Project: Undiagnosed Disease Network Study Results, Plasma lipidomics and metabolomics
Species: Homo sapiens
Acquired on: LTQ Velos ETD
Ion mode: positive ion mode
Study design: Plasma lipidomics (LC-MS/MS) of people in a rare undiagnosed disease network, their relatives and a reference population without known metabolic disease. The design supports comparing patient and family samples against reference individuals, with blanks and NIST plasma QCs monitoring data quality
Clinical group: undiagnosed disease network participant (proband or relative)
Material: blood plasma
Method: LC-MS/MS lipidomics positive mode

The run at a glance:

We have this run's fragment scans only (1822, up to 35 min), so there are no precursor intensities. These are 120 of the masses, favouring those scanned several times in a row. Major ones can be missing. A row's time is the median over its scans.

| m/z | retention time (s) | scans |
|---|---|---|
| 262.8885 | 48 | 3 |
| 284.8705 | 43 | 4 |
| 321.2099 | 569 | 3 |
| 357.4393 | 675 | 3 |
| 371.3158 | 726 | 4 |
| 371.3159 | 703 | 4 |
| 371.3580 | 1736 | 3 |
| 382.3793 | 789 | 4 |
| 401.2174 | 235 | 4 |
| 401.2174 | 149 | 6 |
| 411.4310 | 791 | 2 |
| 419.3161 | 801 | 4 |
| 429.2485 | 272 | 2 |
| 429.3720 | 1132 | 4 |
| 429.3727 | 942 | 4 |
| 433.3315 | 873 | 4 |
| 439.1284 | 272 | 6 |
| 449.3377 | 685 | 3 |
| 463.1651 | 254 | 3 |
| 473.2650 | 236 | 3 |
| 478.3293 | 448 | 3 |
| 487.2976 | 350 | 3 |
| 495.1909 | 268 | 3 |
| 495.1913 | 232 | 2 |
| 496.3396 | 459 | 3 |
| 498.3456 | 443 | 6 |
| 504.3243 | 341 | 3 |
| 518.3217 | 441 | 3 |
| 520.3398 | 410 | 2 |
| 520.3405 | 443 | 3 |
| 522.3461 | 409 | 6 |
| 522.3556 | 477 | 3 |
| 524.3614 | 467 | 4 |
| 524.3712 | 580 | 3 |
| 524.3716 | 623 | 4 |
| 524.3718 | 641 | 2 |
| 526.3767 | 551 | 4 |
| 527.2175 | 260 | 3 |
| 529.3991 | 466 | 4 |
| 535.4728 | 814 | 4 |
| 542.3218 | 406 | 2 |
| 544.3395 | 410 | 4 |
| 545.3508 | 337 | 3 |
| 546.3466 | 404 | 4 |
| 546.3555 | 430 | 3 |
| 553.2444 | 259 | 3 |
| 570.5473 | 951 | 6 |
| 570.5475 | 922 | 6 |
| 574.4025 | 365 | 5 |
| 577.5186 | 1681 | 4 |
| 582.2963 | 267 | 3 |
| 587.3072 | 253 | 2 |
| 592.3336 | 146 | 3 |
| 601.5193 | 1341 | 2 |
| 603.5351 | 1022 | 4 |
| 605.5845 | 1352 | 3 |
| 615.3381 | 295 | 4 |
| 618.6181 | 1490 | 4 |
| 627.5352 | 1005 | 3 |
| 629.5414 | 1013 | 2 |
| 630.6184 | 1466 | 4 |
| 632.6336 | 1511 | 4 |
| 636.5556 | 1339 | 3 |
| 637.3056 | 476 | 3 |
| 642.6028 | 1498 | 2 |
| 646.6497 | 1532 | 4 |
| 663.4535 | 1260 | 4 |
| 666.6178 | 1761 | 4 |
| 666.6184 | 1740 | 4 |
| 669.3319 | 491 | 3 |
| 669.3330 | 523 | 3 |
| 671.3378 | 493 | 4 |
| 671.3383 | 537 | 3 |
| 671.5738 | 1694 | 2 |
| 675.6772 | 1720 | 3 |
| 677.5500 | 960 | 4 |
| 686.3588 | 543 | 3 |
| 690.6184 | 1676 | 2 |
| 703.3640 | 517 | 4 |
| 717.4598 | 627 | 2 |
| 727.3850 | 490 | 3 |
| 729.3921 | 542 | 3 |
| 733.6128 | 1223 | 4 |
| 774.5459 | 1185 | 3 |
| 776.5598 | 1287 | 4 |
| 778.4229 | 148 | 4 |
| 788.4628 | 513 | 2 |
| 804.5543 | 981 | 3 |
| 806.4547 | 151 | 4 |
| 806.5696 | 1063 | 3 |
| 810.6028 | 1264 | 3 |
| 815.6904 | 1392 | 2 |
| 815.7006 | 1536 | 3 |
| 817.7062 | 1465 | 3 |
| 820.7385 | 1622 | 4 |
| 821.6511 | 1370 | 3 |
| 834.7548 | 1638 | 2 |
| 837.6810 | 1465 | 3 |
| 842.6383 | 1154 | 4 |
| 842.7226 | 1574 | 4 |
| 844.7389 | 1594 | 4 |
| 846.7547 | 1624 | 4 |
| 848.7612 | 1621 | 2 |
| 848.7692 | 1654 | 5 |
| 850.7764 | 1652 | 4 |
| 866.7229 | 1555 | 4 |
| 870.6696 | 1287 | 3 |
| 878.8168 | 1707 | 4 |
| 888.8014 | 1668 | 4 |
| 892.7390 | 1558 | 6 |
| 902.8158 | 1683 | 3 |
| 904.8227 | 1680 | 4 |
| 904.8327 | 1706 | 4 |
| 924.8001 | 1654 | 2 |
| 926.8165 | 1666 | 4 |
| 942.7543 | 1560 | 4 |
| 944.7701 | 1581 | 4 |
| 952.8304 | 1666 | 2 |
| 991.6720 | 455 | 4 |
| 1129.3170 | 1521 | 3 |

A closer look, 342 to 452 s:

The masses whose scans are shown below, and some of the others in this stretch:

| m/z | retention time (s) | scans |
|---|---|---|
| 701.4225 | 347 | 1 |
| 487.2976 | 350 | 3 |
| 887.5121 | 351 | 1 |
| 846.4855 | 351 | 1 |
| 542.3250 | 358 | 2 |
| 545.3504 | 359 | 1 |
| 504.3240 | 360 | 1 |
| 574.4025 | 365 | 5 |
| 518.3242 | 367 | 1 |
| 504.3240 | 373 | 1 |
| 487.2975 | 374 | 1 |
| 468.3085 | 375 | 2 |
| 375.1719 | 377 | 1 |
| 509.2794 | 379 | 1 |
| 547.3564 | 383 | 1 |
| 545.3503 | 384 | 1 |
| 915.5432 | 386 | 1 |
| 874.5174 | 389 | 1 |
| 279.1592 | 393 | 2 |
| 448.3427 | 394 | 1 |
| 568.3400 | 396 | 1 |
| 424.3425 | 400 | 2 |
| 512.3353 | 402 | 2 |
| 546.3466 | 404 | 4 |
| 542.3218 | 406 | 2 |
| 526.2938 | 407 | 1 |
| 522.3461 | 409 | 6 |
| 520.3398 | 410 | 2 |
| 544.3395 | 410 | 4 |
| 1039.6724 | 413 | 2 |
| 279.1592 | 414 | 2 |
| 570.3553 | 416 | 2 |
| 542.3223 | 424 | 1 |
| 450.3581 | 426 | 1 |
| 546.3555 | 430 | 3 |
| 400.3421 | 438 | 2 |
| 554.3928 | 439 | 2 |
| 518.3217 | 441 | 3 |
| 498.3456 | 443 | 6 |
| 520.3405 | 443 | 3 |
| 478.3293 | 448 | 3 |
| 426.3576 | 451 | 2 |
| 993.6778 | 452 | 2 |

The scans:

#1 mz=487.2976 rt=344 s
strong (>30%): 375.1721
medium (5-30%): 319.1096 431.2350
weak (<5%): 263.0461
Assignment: Losses from the precursor: C4H8 to 431.2350. [M+H]+ of C29H43O4P; best candidate, uncertain: CC(C)(C)c1cc2c(c(C(C)(C)C)c1)OP(=O)(O)Oc1c(cc(C(C)(C)C)cc1C(C)(C)C)C2.
Ranked candidates for C29H43O4P [M+H]+:
CC(C)(C)c1cc2c(c(C(C)(C)C)c1)OP(=O)(O)Oc1c(cc(C(C)(C)C)cc1C(C)(C)C)C2 0.54
CC(C)(C)c1ccc2c(C(C)(C)C)c1Cc1c(C(C)(C)C)ccc(c1C(C)(C)C)OP(=O)(O)O2 0.04
COP1(=O)Oc2c(cc(C(C)(C)C)cc2C(C)(C)C)-c2cc(C(C)(C)C)cc(C(C)(C)C)c2O1 0.04
CC(C)(C)c1cc2c(c(C(C)(C)C)c1)Cc1c(cc(C(C)(C)C)cc1C(C)(C)C)OP(=O)(O)O2 0.04
none of these 0.34

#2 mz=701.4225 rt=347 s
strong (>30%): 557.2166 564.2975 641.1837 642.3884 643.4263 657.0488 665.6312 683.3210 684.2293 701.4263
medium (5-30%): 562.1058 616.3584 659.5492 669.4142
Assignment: Best ion formula, uncertain: C35H61N2O12+. Another ion of the same compound would help confirm this. Some main peaks are unassigned, so the spectrum may be mixed.

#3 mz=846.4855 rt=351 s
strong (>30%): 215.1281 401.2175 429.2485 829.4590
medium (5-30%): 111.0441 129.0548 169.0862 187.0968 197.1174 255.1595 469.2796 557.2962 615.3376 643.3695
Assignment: Losses from the precursor: NH3 to 829.4590. Low-mass fragments fit 129.0548 C6H9O3+, 111.0441 C6H7O2+.

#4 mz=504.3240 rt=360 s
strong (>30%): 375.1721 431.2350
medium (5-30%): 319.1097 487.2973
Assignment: Losses from the precursor: NH3 to 487.2973. Fragment formulas: 431.2350 C25H36O4P+, 375.1721 C21H28O4P+. Best ion formula, uncertain: C29H47NO4P+.
Ranked candidates for C29H43O4P [M+NH4]+:
CC(C)(C)c1cc2c(c(C(C)(C)C)c1)OP(=O)(O)Oc1c(cc(C(C)(C)C)cc1C(C)(C)C)C2 0.47
none of these 0.53

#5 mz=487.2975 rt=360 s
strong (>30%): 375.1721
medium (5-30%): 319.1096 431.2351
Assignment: Losses from the precursor: C4H8 to 431.2351. Fragment formulas: 375.1721 C21H28O4P+, 319.1096 C17H20O4P+. [M+H]+ of C29H43O4P; best candidate, uncertain: CC(C)(C)c1cc2c(c(C(C)(C)C)c1)OP(=O)(O)Oc1c(cc(C(C)(C)C)cc1C(C)(C)C)C2.
Ranked candidates for C29H43O4P [M+H]+:
CC(C)(C)c1cc2c(c(C(C)(C)C)c1)OP(=O)(O)Oc1c(cc(C(C)(C)C)cc1C(C)(C)C)C2 0.53
CC(C)(C)c1ccc2c(C(C)(C)C)c1Cc1c(C(C)(C)C)ccc(c1C(C)(C)C)OP(=O)(O)O2 0.04
COP1(=O)Oc2c(cc(C(C)(C)C)cc2C(C)(C)C)-c2cc(C(C)(C)C)cc(C(C)(C)C)c2O1 0.04
CC(C)(C)c1cc2c(c(C(C)(C)C)c1)Cc1c(cc(C(C)(C)C)cc1C(C)(C)C)OP(=O)(O)O2 0.04
none of these 0.35

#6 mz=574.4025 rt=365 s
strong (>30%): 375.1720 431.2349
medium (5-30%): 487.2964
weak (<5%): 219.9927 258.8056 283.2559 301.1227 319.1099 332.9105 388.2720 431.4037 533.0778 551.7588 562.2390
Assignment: Candidate ion formulas, none certain: C34H57NO4P+ 0.27.

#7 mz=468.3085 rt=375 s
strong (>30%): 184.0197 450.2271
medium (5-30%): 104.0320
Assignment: Best ion formula, uncertain: C22H47NO7P+. This scan alone may not settle the call. Some main peaks are unassigned, so the spectrum may be mixed.

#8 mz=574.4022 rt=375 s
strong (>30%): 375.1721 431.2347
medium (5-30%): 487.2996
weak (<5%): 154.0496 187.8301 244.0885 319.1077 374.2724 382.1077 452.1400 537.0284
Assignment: Candidate ion formulas, none certain: C34H57NO4P+ 0.27.

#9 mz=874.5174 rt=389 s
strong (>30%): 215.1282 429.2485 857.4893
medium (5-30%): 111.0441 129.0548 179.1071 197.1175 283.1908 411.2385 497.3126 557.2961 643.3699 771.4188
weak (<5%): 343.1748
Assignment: Losses from the precursor: NH3 to 857.4893. Low-mass fragments fit 129.0548 C6H9O3+, 111.0441 C6H7O2+.

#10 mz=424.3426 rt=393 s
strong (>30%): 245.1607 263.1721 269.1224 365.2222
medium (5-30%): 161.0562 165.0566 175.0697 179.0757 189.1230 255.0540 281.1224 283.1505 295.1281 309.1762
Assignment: Best ion formula, uncertain: C25H46NO4+. Some main peaks are unassigned, so the spectrum may be mixed.

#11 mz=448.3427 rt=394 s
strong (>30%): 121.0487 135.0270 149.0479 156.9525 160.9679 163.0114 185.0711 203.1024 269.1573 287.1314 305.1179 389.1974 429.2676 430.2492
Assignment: Best ion formula, uncertain: C27H46NO4+. Some main peaks are unassigned, so the spectrum may be mixed.

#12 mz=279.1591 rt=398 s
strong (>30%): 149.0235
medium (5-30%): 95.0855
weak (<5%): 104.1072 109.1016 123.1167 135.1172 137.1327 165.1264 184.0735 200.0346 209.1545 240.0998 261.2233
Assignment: Fragment formulas: 149.0235 C8H5O3+, 95.0855 C7H11+. Tentatively Dibutyl phthalate, CCCCOC(=O)c1ccccc1C(=O)OCCCC or a related isomer (C16H22O4, [M+H]+).

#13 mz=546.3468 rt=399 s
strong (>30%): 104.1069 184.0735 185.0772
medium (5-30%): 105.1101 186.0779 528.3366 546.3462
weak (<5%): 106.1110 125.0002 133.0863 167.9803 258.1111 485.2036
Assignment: Best ion formula, uncertain: C28H51NO7P+. What was isolated is the M+2 isotope of that ion.

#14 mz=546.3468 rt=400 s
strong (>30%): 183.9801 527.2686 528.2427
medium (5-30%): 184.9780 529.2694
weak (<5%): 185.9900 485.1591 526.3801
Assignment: Best ion formula, uncertain: C28H51NO7P+. What was isolated is the M+2 isotope of that ion.

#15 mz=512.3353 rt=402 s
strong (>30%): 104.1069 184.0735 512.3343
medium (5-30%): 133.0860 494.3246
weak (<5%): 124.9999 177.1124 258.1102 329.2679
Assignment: Fragment formulas: 494.3246 C24H49NO7P+, 184.0735 C5H15NO4P+, 104.1069 C5H14NO+. Tentatively the lipid LPC 16:0;O (C24H50NO8P, [M+H]+).

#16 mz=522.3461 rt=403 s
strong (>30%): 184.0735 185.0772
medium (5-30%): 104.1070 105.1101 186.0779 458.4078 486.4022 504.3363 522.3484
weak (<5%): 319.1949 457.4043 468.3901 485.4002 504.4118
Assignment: Likely the lipid LPC 18:2 (C26H50NO7P, [M+H]+). What was isolated is the M+2 isotope of that ion.

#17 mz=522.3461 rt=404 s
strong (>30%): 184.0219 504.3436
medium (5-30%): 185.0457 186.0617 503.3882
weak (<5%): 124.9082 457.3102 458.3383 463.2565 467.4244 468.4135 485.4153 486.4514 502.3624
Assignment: Best ion formula, uncertain: C26H51NO7P+. What was isolated is the M+2 isotope of that ion.

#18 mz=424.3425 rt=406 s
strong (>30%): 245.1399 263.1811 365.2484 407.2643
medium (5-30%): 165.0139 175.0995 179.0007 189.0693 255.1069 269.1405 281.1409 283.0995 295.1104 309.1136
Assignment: Best ion formula, uncertain: C25H46NO4+. This scan alone may not settle the call. Some main peaks are unassigned, so the spectrum may be mixed.

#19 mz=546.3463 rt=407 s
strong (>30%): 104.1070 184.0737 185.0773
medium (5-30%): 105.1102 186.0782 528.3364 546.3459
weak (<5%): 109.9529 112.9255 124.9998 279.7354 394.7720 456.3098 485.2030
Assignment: Best ion formula, uncertain: C28H51NO7P+. What was isolated is the M+2 isotope of that ion.

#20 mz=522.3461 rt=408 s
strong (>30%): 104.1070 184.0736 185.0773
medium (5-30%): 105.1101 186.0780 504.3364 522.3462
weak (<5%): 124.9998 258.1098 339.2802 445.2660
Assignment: Losses from the precursor: H2O to 504.3364. Likely the lipid LPC 18:2 (C26H50NO7P, [M+H]+). What was isolated is the M+2 isotope of that ion.

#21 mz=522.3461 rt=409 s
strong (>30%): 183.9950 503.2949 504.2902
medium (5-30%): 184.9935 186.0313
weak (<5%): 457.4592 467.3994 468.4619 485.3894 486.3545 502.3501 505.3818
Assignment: Composition C26H51NO7P+; not identified further. What was isolated is the M+2 isotope of that ion.

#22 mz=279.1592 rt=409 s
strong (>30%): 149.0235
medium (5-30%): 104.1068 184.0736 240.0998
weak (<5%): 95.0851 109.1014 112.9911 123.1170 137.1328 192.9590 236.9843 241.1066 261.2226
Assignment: Tentatively Dibutyl phthalate, CCCCOC(=O)c1ccccc1C(=O)OCCCC or a related isomer (C16H22O4, [M+H]+).

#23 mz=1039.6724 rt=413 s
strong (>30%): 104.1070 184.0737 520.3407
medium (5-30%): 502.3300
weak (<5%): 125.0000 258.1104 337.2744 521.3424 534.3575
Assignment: Assigned ions: 184.0737 C5H15NO4P+, 104.1070 C5H14NO+. Best ion formula, uncertain: C52H101N2O14P2+.

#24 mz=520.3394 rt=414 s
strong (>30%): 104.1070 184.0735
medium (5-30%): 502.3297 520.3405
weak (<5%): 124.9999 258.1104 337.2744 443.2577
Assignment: Peaks explained: 184.0735 C5H15NO4P+, 104.1070 C5H14NO+. LPC 18:2, C26H50NO7P, [M+H]+; lysophosphatidylcholine by its class-specific fragments. Double-bond position and branching are not determined.

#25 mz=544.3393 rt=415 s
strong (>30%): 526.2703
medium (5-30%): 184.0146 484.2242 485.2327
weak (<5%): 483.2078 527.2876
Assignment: Composition C28H51NO7P+; not identified further. This scan alone may not settle the call. Some main peaks are unassigned, so the spectrum may be mixed.

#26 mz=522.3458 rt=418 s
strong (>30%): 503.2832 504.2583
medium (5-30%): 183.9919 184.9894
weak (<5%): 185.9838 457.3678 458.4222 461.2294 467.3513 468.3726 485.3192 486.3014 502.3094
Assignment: Best ion formula, uncertain: C26H51NO7P+. What was isolated is the M+2 isotope of that ion.

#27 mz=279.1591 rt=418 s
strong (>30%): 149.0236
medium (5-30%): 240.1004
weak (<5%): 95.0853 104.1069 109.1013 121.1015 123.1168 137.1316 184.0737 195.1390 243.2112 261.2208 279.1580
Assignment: Tentatively Dibutyl phthalate, CCCCOC(=O)c1ccccc1C(=O)OCCCC or a related isomer (C16H22O4, [M+H]+). Class: Benzene and substituted derivatives.

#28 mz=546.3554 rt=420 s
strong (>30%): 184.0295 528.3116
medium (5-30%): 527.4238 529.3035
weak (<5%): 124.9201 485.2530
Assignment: Composition C28H53NO7P+; not identified further. This scan alone may not settle the call.

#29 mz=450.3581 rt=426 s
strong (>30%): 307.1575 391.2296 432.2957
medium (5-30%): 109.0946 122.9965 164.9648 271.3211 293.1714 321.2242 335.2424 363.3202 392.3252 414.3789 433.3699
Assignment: Best ion formula, uncertain: C27H48NO4+. Some main peaks are unassigned, so the spectrum may be mixed.

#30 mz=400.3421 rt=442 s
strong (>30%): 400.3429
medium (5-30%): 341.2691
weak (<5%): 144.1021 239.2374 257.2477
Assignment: Peaks explained: 341.2691 C20H37O4+, 239.2374 C16H31O+. Composition C23H46NO4+; not identified further.

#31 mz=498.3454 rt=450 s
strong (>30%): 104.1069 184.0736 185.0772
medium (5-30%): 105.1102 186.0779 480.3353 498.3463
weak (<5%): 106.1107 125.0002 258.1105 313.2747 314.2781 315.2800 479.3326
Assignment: Best ion formula, uncertain: C24H51NO7P+. What was isolated is the M+2 isotope of that ion.

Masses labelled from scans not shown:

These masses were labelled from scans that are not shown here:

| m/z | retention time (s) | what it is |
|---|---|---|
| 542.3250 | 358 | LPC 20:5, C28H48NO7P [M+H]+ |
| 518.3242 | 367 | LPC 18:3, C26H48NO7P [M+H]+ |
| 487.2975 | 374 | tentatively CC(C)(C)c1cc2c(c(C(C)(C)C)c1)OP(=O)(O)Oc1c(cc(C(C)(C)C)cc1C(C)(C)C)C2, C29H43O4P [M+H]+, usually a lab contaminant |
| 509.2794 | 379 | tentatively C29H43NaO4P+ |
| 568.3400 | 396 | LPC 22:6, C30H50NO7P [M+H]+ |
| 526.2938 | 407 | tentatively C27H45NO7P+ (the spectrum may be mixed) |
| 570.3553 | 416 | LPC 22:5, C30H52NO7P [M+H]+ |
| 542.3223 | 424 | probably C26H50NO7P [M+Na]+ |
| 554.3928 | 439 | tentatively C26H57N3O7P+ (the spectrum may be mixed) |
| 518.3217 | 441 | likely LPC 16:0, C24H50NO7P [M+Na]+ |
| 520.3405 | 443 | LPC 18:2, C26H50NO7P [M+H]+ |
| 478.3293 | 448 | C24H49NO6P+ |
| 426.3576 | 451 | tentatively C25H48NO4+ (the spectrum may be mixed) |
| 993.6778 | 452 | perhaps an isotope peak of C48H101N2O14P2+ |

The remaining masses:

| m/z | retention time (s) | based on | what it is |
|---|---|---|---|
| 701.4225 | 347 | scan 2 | tentatively C35H61N2O12+ (the spectrum may be mixed) |
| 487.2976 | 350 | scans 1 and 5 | tentatively CC(C)(C)c1cc2c(c(C(C)(C)C)c1)OP(=O)(O)Oc1c(cc(C(C)(C)C)cc1C(C)(C)C)C2, C29H43O4P [M+H]+, usually a lab contaminant |
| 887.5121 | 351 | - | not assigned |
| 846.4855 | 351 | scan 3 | not assigned |
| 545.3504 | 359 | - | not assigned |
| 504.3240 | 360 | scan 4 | tentatively C29H47NO4P+ |
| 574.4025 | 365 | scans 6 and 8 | not assigned |
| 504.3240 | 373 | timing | probably [M+NH4]+ of the molecule that gives 487.2975 (C29H43O4P), usually a lab contaminant |
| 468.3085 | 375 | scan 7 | tentatively C22H47NO7P+ (the spectrum may be mixed) |
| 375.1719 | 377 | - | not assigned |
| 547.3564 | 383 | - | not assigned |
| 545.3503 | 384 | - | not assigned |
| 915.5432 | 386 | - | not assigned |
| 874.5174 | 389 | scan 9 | not assigned |
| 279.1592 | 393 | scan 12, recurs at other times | tentatively Dibutyl phthalate or an isomer, C16H22O4 [M+H]+, usually a lab contaminant (perhaps background, or a peak's tail) |
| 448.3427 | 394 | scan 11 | tentatively C27H46NO4+ (the spectrum may be mixed) |
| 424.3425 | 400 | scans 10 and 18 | tentatively C25H46NO4+ (the spectrum may be mixed) |
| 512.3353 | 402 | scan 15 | tentatively LPC 16:0;O, C24H50NO8P [M+H]+ |
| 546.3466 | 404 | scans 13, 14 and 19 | perhaps an isotope peak of C28H51NO7P+ |
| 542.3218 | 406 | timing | probably [M+Na]+ of the molecule that gives 520.3398 (LPC 18:2) |
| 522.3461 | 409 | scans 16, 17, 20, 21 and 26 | perhaps an isotope peak of C26H51NO7P+ |
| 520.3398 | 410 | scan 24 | LPC 18:2, C26H50NO7P [M+H]+ |
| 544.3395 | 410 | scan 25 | probably C28H51NO7P+ (the spectrum may be mixed) |
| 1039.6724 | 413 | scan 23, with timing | probably [2M+H]+ of the molecule that gives 520.3398 (LPC 18:2) |
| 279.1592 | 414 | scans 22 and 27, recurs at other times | tentatively Dibutyl phthalate or an isomer, C16H22O4 [M+H]+, usually a lab contaminant (perhaps background, or a peak's tail) |
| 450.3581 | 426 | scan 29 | tentatively C27H48NO4+ (the spectrum may be mixed) |
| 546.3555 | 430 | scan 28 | probably C28H53NO7P+ |
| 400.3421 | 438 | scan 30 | C23H46NO4+ |
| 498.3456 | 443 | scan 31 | perhaps an isotope peak of C24H51NO7P+ |

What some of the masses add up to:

- At 374 s, 2 masses probably come from one molecule, tentatively CC(C)(C)c1cc2c(c(C(C)(C)C)c1)OP(=O)(O)Oc1c(cc(C(C)(C)C)cc1C(C)(C)C)C2 (C29H43O4P), usually a lab contaminant: 487.2975 [M+H]+ and 504.3240 [M+NH4]+.
- At 410 s, 3 masses probably come from one molecule, LPC 18:2 (C26H50NO7P): 520.3398 [M+H]+, 542.3218 [M+Na]+ and 1039.6724 [2M+H]+.